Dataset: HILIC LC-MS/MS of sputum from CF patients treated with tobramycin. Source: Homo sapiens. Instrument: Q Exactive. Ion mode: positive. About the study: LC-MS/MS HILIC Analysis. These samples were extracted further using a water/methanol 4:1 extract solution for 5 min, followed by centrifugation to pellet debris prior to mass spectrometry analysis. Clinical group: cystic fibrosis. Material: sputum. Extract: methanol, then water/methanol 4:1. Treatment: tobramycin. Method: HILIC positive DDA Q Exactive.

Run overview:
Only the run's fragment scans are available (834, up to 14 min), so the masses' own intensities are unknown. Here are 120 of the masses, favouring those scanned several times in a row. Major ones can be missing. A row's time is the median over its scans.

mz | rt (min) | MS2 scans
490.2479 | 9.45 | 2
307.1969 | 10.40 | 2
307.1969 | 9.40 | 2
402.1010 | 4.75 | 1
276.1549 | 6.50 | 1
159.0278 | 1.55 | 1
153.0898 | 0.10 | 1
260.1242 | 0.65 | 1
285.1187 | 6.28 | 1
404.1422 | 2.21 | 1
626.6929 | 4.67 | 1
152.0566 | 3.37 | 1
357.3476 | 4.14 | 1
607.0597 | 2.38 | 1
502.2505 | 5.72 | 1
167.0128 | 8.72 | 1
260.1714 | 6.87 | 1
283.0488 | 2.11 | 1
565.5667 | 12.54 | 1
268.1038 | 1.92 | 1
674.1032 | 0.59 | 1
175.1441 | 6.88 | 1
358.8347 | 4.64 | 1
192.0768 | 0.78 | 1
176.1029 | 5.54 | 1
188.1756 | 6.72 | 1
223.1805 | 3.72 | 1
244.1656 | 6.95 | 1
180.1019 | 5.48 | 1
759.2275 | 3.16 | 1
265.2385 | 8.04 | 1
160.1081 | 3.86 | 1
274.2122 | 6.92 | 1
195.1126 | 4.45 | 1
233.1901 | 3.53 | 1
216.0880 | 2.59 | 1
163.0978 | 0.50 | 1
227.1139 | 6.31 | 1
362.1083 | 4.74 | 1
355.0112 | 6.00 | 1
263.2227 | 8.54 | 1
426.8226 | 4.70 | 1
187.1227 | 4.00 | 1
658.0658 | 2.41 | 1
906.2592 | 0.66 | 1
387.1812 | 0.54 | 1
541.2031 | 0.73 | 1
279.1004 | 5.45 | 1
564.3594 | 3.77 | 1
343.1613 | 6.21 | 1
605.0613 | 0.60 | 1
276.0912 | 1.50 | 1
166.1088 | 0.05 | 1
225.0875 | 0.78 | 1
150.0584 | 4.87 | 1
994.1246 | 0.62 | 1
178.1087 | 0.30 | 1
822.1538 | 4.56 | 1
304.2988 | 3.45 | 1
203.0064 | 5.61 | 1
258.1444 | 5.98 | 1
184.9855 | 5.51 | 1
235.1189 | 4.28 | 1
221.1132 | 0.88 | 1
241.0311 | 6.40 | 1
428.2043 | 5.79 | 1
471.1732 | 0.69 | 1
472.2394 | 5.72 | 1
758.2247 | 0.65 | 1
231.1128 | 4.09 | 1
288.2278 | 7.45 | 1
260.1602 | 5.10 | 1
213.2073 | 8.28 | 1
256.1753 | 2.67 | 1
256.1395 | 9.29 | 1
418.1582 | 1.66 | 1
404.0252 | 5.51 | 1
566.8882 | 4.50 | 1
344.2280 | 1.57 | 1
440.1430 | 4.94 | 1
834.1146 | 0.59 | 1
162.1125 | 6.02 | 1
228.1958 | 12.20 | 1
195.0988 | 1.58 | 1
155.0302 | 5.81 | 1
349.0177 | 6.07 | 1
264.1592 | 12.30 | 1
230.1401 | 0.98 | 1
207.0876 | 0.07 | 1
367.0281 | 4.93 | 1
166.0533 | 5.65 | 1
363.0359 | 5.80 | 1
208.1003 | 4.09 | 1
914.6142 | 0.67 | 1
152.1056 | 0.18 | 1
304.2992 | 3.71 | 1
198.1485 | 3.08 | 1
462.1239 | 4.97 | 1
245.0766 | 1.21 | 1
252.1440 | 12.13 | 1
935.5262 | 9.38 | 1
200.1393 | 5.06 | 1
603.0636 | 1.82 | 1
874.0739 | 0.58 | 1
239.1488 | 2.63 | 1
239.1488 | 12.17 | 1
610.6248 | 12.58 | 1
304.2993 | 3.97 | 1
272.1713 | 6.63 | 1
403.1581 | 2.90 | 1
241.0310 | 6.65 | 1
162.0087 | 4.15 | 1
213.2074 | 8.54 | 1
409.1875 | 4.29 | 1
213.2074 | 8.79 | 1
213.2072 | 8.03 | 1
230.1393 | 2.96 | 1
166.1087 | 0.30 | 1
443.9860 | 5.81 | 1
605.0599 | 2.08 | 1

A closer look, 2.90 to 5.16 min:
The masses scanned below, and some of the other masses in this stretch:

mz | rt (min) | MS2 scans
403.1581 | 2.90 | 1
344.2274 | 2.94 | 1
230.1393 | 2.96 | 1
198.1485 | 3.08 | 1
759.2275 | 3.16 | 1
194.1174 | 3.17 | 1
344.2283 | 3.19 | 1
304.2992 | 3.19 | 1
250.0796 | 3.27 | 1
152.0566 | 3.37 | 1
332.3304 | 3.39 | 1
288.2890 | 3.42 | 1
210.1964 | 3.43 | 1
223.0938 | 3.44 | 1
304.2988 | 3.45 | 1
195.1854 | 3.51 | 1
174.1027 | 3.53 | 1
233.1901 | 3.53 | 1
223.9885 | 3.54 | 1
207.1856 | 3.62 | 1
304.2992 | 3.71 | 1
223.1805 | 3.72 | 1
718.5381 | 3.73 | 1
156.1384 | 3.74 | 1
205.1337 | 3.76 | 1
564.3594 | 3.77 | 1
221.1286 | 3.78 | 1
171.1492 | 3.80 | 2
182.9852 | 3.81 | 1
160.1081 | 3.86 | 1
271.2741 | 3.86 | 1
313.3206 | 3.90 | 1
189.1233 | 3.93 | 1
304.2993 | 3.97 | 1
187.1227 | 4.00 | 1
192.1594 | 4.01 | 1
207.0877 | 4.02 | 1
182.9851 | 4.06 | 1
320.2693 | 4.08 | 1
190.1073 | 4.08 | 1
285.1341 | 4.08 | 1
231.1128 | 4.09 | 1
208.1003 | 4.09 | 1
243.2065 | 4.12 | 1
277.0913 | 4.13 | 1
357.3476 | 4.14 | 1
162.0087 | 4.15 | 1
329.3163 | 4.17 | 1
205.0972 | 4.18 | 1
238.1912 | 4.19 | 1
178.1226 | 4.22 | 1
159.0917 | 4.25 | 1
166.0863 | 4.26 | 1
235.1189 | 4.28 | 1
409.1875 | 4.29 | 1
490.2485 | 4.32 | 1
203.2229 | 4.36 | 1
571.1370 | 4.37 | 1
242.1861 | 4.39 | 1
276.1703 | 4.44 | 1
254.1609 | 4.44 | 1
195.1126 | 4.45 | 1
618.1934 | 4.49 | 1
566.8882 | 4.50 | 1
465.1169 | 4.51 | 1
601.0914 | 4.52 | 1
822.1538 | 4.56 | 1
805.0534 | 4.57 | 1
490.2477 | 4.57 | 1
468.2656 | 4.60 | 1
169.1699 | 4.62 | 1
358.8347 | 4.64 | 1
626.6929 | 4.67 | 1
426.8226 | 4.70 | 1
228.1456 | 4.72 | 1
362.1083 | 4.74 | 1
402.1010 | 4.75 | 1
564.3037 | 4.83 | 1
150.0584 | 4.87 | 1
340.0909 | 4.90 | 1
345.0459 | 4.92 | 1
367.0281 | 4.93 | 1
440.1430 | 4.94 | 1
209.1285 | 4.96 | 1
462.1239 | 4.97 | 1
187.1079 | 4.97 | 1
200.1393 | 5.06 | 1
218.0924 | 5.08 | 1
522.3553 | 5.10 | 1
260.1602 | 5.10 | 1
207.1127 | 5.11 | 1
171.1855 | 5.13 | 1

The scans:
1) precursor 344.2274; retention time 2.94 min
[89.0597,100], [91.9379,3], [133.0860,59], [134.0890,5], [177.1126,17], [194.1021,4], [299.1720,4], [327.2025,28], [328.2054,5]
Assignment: Tentatively heptaethylene glycol, OCCOCCOCCOCCOCCOCCOCCO (C14H30O8, [M+NH4]+). Likely class: Organooxygen compounds.
Candidates for C14H30O8 [M+NH4]+, with the chance of each:
66% heptaethylene glycol, OCCOCCOCCOCCOCCOCCOCCO
34% not listed
Annotated peaks:
89.0597 C4H9O2+
133.0860 C6H13O3+
177.1126 C8H17O4+

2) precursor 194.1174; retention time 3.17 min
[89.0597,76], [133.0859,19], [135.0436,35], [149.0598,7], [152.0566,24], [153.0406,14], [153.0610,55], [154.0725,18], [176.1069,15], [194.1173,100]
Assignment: Ion formula C11H16NO2+; adduct and structure open.

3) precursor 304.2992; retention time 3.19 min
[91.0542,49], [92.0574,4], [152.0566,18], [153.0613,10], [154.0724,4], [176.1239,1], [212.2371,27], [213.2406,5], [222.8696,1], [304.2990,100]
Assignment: Likely Benzododecinium, CCCCCCCCCCCC[N+](C)(C)Cc1ccccc1 or a close isomer (C21H38N, [M]+). Likely class: Benzene and substituted derivatives.
Annotated peaks:
91.0542 C7H7+
212.2371 C14H30N+ (C7H8 lost)
304.2990 C21H38N+ precursor

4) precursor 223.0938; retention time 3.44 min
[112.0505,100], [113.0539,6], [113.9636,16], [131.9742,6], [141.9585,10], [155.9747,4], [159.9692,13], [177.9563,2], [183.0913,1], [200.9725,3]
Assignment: Ion formula C8H11N6O2+; adduct and structure open. Likely class: Diazines.
Annotated peaks:
112.0505 C4H6N3O+

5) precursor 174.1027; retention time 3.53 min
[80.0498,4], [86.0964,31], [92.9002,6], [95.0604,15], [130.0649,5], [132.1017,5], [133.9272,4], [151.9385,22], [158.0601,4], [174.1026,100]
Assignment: C10H12N3+; most likely C10H11N3 as [M+H]+. No structure assigned.

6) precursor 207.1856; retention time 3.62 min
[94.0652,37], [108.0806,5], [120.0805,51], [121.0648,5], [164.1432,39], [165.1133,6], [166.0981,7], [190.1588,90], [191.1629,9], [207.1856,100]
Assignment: C13H23N2+; most likely C13H22N2 as [M+H]+. No structure assigned.
Annotated peaks:
94.0652 C6H8N+
108.0806 C7H10N+ (C6H13N lost)
120.0805 C8H10N+ (C5H13N lost)
164.1432 C11H18N+ (C2H5N lost)
190.1588 C13H20N+ (NH3 lost)
207.1856 C13H23N2+ precursor

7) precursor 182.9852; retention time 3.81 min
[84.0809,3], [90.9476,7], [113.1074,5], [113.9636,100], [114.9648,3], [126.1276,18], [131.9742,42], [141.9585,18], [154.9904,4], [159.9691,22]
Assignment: Reads as inorganic or metal-containing ion.

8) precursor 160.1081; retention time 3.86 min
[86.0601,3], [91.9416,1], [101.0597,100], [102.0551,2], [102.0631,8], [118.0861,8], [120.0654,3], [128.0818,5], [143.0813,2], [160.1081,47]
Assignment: C6H14N3O2+; most likely C6H13N3O2 as [M+H]+. No structure assigned. Likely class: Carboxylic acids and derivatives.
Candidates for C6H13N3O2 [M+H]+, with the chance of each:
36% Guanidinobutyric acid methyl ester, COC(=O)CCCNC(=N)N
7% delta-guanidinovaleric acid, N=C(N)NCCCCC(=O)O
57% not listed
Annotated peaks:
101.0597 C5H9O2+ (CH5N3 lost)
118.0861 C5H12NO2+ (CH2N2 lost)
128.0818 C5H10N3O+ (CH4O lost)
160.1081 C6H14N3O2+ precursor

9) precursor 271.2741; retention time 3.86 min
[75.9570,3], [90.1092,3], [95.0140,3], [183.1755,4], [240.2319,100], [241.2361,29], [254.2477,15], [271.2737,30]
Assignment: C16H35N2O+; most likely C16H34N2O as [M+H]+. No structure assigned.
Annotated peaks:
240.2319 C15H30NO+ (CH5N lost)
254.2477 C16H32NO+ (NH3 lost)
271.2737 C16H35N2O+ precursor

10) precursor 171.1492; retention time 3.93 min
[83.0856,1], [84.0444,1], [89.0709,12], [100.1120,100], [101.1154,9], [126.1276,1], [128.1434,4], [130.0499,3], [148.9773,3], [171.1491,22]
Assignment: C9H19N2O+; most likely C9H18N2O as [M+H]+. No structure assigned.
Candidates for C9H18N2O [M+H]+, with the chance of each:
11% 2-amino-N-cyclohexylpropanamide, CC(N)C(=O)NC1CCCCC1
11% 1-Cyclohexyl-3-ethylurea, CCNC(=O)NC1CCCCC1
78% not listed
Annotated peaks:
89.0709 C3H9N2O+ (C6H10 lost)
100.1120 C6H14N+ (C3H5NO lost)
171.1491 C9H19N2O+ precursor

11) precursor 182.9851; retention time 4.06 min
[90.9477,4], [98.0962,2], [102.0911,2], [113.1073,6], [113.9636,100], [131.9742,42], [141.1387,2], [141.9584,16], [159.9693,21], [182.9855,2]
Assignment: Reads as inorganic or metal-containing ion.

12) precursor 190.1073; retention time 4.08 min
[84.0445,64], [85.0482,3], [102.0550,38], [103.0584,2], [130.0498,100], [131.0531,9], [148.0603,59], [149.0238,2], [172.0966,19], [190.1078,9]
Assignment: Ion formula C8H16NO4+; adduct and structure open. Likely class: Carboxylic acids and derivatives.
Annotated peaks:
84.0445 C4H6NO+
102.0550 C4H8NO2+ (C4H8O2 lost)
130.0498 C5H8NO3+ (C3H8O lost)
148.0603 C5H10NO4+ (C3H6 lost)
172.0966 C8H14NO3+ (H2O lost)
190.1078 C8H16NO4+ precursor

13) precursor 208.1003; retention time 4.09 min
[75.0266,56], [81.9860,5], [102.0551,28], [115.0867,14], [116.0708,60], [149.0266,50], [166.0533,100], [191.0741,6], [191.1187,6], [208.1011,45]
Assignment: Ion formula C8H18NO3S+; adduct and structure open.
Annotated peaks:
75.0266 C3H7S+
102.0551 C4H8NO2+
116.0708 C5H10NO2+ (C3H8OS lost)
149.0266 C5H9O3S+ (C3H9N lost)
166.0533 C5H12NO3S+ (C3H6 lost)
191.0741 C8H15O3S+ (NH3 lost)
208.1011 C8H18NO3S+ precursor

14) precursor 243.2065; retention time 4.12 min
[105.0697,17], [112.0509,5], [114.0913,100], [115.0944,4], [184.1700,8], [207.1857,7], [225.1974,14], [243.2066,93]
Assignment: C13H27N2O2+; most likely C13H26N2O2 as [M+H]+. No structure assigned.
Candidates for C13H26N2O2 [M+H]+, with the chance of each:
10% 6-amino-N-(6-oxoheptyl)hexanamide, CC(=O)CCCCCNC(=O)CCCCCN
4% CCCCCCC(=O)NCCCCNC(C)=O (in silico)
86% not listed
Annotated peaks:
105.0697 C8H9+
114.0913 C6H12NO+
184.1700 C11H22NO+ (C2H5NO lost)
207.1857 C13H23N2+ (2 H2O lost)
243.2066 C13H27N2O2+ precursor

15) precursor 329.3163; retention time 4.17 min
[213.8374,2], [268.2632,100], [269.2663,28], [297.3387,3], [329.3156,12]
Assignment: Ion formula C19H41N2O2+; adduct and structure open.
Annotated peaks:
268.2632 C17H34NO+ (C2H7NO lost)
329.3156 C19H41N2O2+ precursor

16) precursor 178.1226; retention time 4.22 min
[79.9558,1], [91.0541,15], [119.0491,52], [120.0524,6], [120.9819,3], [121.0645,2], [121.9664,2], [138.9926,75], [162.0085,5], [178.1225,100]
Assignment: Ion formula C11H16NO+; adduct and structure open.

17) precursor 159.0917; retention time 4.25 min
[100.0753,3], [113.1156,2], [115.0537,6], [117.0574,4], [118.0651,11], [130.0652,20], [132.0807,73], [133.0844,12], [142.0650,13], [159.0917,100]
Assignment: C10H11N2+; most likely C10H10N2 as [M+H]+. No structure assigned.
Candidates for C10H10N2 [M+H]+, with the chance of each:
15% 1,2,3,4-tetrahydropyrrolo[2,3-b]indole, c1ccc2c3c([nH]c2c1)NCC3
85% not listed
Annotated peaks:
115.0537 C9H7+ (CH4N2 lost)
118.0651 C8H8N+ (C2H3N lost)
130.0652 C9H8N+ (CH3N lost)
132.0807 C9H10N+ (HCN lost)
142.0650 C10H8N+ (NH3 lost)
159.0917 C10H11N2+ precursor

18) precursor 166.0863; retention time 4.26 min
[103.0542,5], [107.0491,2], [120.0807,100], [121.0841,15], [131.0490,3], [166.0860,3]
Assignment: Ion formula C9H12NO2+; adduct and structure open.
Annotated peaks:
103.0542 C8H7+ (CH5NO2 lost)
120.0807 C8H10N+ (CH2O2 lost)
166.0860 C9H12NO2+ precursor

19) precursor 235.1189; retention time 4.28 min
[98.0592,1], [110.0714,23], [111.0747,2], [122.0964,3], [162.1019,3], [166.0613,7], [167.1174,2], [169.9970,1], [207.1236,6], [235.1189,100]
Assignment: Ion formula C11H15N4O2+; adduct and structure open. Likely class: Carboxylic acids and derivatives.
Annotated peaks:
98.0592 C5H8NO+
110.0714 C5H8N3+
122.0964 C8H12N+
162.1019 C9H12N3+ (C2H3NO2 lost)
166.0613 C7H8N3O2+ (C4H7N lost)
167.1174 C9H15N2O+ (C2N2O lost)
207.1236 C10H15N4O+ (CO lost)
235.1189 C11H15N4O2+ precursor

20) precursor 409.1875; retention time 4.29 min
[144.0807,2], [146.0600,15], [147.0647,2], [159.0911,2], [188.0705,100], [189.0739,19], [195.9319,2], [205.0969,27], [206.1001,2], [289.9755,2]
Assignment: Ion formula C22H25N4O4+; adduct and structure open. Likely class: Indoles and derivatives.
Annotated peaks:
146.0600 C9H8NO+
188.0705 C11H10NO2+
205.0969 C11H13N2O2+

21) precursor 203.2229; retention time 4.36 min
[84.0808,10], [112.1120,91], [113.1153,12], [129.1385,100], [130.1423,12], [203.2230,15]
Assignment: [M+H]+ of C10H26N4: Spermine, NCCCNCCCCNCCCN, or an isomer much like it.

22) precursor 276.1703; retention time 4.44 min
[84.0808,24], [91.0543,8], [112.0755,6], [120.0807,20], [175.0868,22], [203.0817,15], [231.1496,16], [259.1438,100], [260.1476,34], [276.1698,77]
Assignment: Ion formula C15H22N3O2+; adduct and structure open. Likely class: Carboxylic acids and derivatives.
Candidates for C15H21N3O2 [M+H]+, with the chance of each:
39% 3-(4-aminobutyl)-6-benzylpiperazine-2,5-dione, NCCCCC1NC(=O)C(Cc2ccccc2)NC1=O
61% not listed
Annotated peaks:
84.0808 C5H10N+
91.0543 C7H7+
112.0755 C6H10NO+
120.0807 C8H10N+
175.0868 C10H11N2O+
203.0817 C11H11N2O2+ (C4H11N lost)
231.1496 C14H19N2O+ (CH3NO lost)
259.1438 C15H19N2O2+ (NH3 lost)
276.1698 C15H22N3O2+ precursor

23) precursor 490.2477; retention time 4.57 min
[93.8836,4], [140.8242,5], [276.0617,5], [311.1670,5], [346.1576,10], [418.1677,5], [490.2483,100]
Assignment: Ion formula probably C18H37N5NaO9+. This ion alone may not settle the call.

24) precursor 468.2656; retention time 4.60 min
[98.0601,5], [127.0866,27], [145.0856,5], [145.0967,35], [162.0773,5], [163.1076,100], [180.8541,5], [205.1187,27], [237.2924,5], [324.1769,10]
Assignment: Likely Tobramycin, NCC1OC(OC2C(N)CC(N)C(OC3OC(CO)C(O)C(N)C3O)C2O)C(N)CC1O (C18H37N5O9, [M+H]+). Likely class: Organooxygen compounds.
Candidates for C18H37N5O9 [M+H]+, with the chance of each:
87% Tobramycin, NCC1OC(OC2C(N)CC(N)C(OC3OC(CO)C(O)C(N)C3O)C2O)C(N)CC1O
13% not listed
Annotated peaks:
98.0601 C5H8NO+
127.0866 C6H11N2O+
145.0856 C7H13O3+
145.0967 C6H13N2O2+ (piece *C1OC(CN)C(O)CC1N)
162.0773 C7H8N5+
163.1076 C6H15N2O3+ (piece *OC1OC(CN)C(O)CC1N)
205.1187 C8H17N2O4+
324.1769 C12H26N3O7+ (piece *OC1C(N)CC(N)C(OC2OC(CO)C(O)C(N)C2O)C1O)

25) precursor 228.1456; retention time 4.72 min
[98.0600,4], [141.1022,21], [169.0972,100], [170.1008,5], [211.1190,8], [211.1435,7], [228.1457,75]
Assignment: C9H18N5O2+; most likely C9H17N5O2 as [M+H]+. No structure assigned. Likely class: Carboxylic acids and derivatives.
Candidates for C9H17N5O2 [M+H]+, with the chance of each:
15% CC1NC(=O)C(CCCNC(=N)N)NC1=O (in silico)
85% not listed
Annotated peaks:
98.0600 C5H8NO+
141.1022 C7H13N2O+ (C2H5N3O lost)
169.0972 C8H13N2O2+ (CH5N3 lost)
211.1190 C9H15N4O2+ (NH3 lost)
228.1457 C9H18N5O2+ precursor

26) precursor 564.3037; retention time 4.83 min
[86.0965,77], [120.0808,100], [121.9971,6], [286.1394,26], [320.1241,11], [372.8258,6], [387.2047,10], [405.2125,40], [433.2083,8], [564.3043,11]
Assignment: C27H42N5O8+; most likely C27H41N5O8 as [M+H]+. No structure assigned. Likely class: Polypeptides.
Annotated peaks:
86.0965 C5H12N+
120.0808 C8H10N+
286.1394 C12H20N3O5+
320.1241 C15H18N3O5+
387.2047 C22H29NO5+•
405.2125 C20H29N4O5+
433.2083 C21H29N4O6+
564.3043 C27H42N5O8+ precursor

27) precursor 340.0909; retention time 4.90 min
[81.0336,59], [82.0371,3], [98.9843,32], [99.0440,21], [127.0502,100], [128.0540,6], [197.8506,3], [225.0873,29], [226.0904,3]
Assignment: Tentatively Thymidine 5'-monophosphate, Cc1cn(C2CC(O)C(COP(=O)(O)O)O2)c(=O)nc1O (C10H15N2O8P, [M+NH4]+).
Candidates for C10H15N2O8P [M+NH4]+, with the chance of each:
56% Thymidine 5'-monophosphate, Cc1cn(C2CC(O)C(COP(=O)(O)O)O2)c(=O)nc1O
6% Cc1cn(C2CC(OP(=O)(O)O)C(CO)O2)c(=O)[nH]c1=O
38% not listed
Annotated peaks:
81.0336 C5H5O+
98.9843 H4O4P+
99.0440 C5H7O2+
127.0502 C5H7N2O2+

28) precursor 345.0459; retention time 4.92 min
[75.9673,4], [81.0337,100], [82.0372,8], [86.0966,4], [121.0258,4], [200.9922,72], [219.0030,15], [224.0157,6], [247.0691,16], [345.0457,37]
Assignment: Appears at about the same time as scan 27, and the two masses fit one molecule, C10H15N2O8P, as [M+NH4]+ there and [M+Na]+ here. Thymidine 5'-monophosphate, C10H15N2O8P, [M+Na]+, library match (level 2). SMILES Cc1cn(C2CC(O)C(COP(=O)(O)O)O2)c(=O)[nH]c1=O. (Nucleosides, nucleotides, and analogues > Pyrimidine nucleotides).
Annotated peaks:
81.0337 C5H5O+
121.0258 C5H6NaO2+
200.9922 C5H7NaO5P+
247.0691 C10H12N2NaO4+ (H3PO4 lost)
345.0457 C10H15N2NaO8P+ precursor

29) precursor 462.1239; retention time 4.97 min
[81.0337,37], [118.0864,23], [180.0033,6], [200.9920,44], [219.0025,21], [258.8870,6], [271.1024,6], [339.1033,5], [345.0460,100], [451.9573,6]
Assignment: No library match. No confident formula. Fragments with one fitting formula: 118.0864 C5H12NO2+, 81.0337 C5H5O+.

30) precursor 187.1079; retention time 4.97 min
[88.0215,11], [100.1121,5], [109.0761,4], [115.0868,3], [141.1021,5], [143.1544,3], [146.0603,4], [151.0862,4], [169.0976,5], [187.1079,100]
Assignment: Ion formula C8H15N2O3+; adduct and structure open.
Annotated peaks:
100.1121 C6H14N+ (C2HNO3 lost)
109.0761 C6H9N2+ (C2H6O3 lost)
115.0868 C5H11N2O+ (C3H4O2 lost)
141.1021 C7H13N2O+ (CH2O2 lost)
151.0862 C8H11N2O+ (2 H2O lost)
169.0976 C8H13N2O2+ (H2O lost)
187.1079 C8H15N2O3+ precursor

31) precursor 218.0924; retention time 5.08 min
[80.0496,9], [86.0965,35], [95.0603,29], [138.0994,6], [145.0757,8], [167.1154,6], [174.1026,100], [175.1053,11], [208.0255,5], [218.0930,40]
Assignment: C11H12N3O2+; most likely C11H11N3O2 as [M+H]+. No structure assigned.
Annotated peaks:
80.0496 C5H6N+
95.0603 C5H7N2+
145.0757 C9H9N2+ (C2H3NO2 lost)
174.1026 C10H12N3+ (CO2 lost)
218.0930 C11H12N3O2+ precursor

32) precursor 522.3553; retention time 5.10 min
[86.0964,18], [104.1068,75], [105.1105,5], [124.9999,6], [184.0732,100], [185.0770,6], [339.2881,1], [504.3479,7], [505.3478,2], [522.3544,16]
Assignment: lysophosphatidylcholine; LPC 18:1; C26H52NO7P; [M+H]+. The chain is known only by its carbons and double bonds.
Annotated peaks:
86.0964 C5H12N+
104.1068 C5H14NO+
124.9999 C2H6O4P+
184.0732 C5H15NO4P+
522.3544 C26H53NO7P+ precursor

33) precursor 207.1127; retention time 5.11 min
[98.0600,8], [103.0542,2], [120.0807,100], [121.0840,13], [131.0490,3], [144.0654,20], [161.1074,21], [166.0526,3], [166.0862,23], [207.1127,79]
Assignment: C11H15N2O2+; most likely C11H14N2O2 as [M+H]+. No structure assigned. Likely class: Carboxylic acids and derivatives.
Candidates for C11H14N2O2 [M+H]+, with the chance of each:
20% CC(=N)NC(Cc1ccccc1)C(=O)O (in silico)
80% not listed
Annotated peaks:
98.0600 C5H8NO+
120.0807 C8H10N+ (C3H5NO2 lost)
161.1074 C10H13N2+ (CH2O2 lost)
166.0862 C9H12NO2+ (C2H3N lost)
207.1127 C11H15N2O2+ precursor

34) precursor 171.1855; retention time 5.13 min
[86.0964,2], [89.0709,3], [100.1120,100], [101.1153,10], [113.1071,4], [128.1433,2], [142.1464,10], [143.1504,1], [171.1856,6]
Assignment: C10H23N2+; most likely C10H22N2 as [M+H]+. No structure assigned.
Annotated peaks:
100.1120 C6H14N+ (C4H9N lost)
113.1071 C6H13N2+ (C4H10 lost)
171.1856 C10H23N2+ precursor

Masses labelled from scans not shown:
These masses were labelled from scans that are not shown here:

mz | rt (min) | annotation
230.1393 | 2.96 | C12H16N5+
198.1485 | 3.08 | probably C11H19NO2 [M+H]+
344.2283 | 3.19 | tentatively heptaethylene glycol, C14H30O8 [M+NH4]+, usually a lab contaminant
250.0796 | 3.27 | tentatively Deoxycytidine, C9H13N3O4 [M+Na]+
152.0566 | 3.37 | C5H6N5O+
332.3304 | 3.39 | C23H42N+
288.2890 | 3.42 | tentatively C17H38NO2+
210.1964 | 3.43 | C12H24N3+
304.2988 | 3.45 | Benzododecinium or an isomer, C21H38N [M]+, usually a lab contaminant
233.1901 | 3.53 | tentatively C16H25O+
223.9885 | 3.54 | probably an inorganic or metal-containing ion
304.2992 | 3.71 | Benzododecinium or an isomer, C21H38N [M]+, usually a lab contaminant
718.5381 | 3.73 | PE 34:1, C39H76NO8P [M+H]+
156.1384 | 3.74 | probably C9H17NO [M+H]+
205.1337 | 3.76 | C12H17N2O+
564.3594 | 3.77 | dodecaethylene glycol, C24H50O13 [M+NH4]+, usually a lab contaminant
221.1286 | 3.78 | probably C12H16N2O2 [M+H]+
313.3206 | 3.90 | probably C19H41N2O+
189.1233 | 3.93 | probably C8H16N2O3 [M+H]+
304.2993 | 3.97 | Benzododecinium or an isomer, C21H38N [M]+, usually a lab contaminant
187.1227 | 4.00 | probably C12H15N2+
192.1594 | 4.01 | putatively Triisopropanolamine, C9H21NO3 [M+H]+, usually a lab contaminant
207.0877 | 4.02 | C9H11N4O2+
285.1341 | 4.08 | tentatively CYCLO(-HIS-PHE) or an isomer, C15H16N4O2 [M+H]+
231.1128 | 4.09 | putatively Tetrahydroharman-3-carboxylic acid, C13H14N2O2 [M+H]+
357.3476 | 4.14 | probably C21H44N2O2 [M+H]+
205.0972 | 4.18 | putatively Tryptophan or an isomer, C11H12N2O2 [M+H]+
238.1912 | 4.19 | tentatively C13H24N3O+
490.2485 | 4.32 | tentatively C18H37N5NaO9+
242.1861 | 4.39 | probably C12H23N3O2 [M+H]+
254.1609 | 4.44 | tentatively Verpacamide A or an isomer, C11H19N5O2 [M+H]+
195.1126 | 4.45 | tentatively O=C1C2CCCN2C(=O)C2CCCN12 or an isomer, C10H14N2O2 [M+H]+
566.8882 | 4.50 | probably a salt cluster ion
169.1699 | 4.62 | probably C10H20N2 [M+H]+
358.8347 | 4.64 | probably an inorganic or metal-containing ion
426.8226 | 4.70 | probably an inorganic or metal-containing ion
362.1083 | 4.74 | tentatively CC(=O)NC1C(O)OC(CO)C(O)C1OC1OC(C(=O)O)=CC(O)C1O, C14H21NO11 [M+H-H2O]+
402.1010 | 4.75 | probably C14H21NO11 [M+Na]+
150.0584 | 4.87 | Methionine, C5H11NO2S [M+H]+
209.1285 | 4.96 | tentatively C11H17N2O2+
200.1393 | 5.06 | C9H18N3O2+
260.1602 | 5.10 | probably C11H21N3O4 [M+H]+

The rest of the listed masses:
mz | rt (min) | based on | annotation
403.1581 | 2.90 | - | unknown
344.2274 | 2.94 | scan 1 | tentatively heptaethylene glycol, C14H30O8 [M+NH4]+, usually a lab contaminant
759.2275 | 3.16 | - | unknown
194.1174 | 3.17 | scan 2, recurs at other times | probably C11H16NO2+ (perhaps background, or a peak's tail)
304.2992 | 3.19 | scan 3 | likely Benzododecinium or an isomer, C21H38N [M]+, usually a lab contaminant
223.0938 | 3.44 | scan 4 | C8H11N6O2+
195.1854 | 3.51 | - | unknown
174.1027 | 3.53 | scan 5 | probably C10H11N3 [M+H]+
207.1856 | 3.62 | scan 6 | probably C13H22N2 [M+H]+
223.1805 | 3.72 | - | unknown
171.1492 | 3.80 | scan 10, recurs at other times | probably C9H18N2O [M+H]+ (perhaps background, or a peak's tail)
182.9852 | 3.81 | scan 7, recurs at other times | probably an inorganic or metal-containing ion (perhaps background, or a peak's tail)
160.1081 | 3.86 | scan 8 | probably C6H13N3O2 [M+H]+
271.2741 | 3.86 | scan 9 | probably C16H34N2O [M+H]+
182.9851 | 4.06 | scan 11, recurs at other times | probably an inorganic or metal-containing ion (perhaps background, or a peak's tail)
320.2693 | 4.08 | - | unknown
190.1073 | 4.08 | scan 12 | C8H16NO4+
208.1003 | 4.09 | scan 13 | C8H18NO3S+
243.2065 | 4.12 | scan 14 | probably C13H26N2O2 [M+H]+
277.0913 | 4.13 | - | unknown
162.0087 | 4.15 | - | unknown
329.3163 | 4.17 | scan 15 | C19H41N2O2+
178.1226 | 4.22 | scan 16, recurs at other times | probably C11H16NO+ (perhaps background, or a peak's tail)
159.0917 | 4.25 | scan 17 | probably C10H10N2 [M+H]+
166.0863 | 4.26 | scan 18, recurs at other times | C9H12NO2+ (perhaps background, or a peak's tail)
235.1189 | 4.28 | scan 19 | C11H15N4O2+
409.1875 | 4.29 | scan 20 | C22H25N4O4+
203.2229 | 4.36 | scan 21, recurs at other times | likely Spermine or an isomer, C10H26N4 [M+H]+ (perhaps background, or a peak's tail)
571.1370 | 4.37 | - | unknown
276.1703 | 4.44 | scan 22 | C15H22N3O2+
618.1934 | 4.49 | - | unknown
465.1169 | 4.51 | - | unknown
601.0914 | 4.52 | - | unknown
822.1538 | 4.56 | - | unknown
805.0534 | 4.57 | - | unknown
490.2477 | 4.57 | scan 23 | tentatively C18H37N5NaO9+
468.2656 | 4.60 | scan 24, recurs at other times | likely Tobramycin, C18H37N5O9 [M+H]+ (perhaps background, or a peak's tail)
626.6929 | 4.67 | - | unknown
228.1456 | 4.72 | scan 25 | probably C9H17N5O2 [M+H]+
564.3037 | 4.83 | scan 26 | probably C27H41N5O8 [M+H]+
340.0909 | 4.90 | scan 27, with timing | probably [M+NH4]+ of the molecule that gives 345.0459 (putatively Thymidine 5'-monophosphate)
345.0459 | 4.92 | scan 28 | putatively Thymidine 5'-monophosphate, C10H15N2O8P [M+Na]+
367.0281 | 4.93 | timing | probably [M+2Na-H]+ of the molecule that gives 345.0459 (putatively Thymidine 5'-monophosphate)
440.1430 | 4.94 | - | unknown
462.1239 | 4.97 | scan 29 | unknown
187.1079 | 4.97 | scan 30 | C8H15N2O3+
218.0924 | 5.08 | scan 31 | probably C11H11N3O2 [M+H]+
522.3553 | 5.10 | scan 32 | LPC 18:1, C26H52NO7P [M+H]+
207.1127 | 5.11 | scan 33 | probably C11H14N2O2 [M+H]+
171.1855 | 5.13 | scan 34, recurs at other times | probably C10H22N2 [M+H]+ (perhaps background, or a peak's tail)

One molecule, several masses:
- At 4.92 min, 3 masses probably come from one molecule, putatively Thymidine 5'-monophosphate (C10H15N2O8P): 345.0459 [M+Na]+, 340.0909 [M+NH4]+ and 367.0281 [M+2Na-H]+.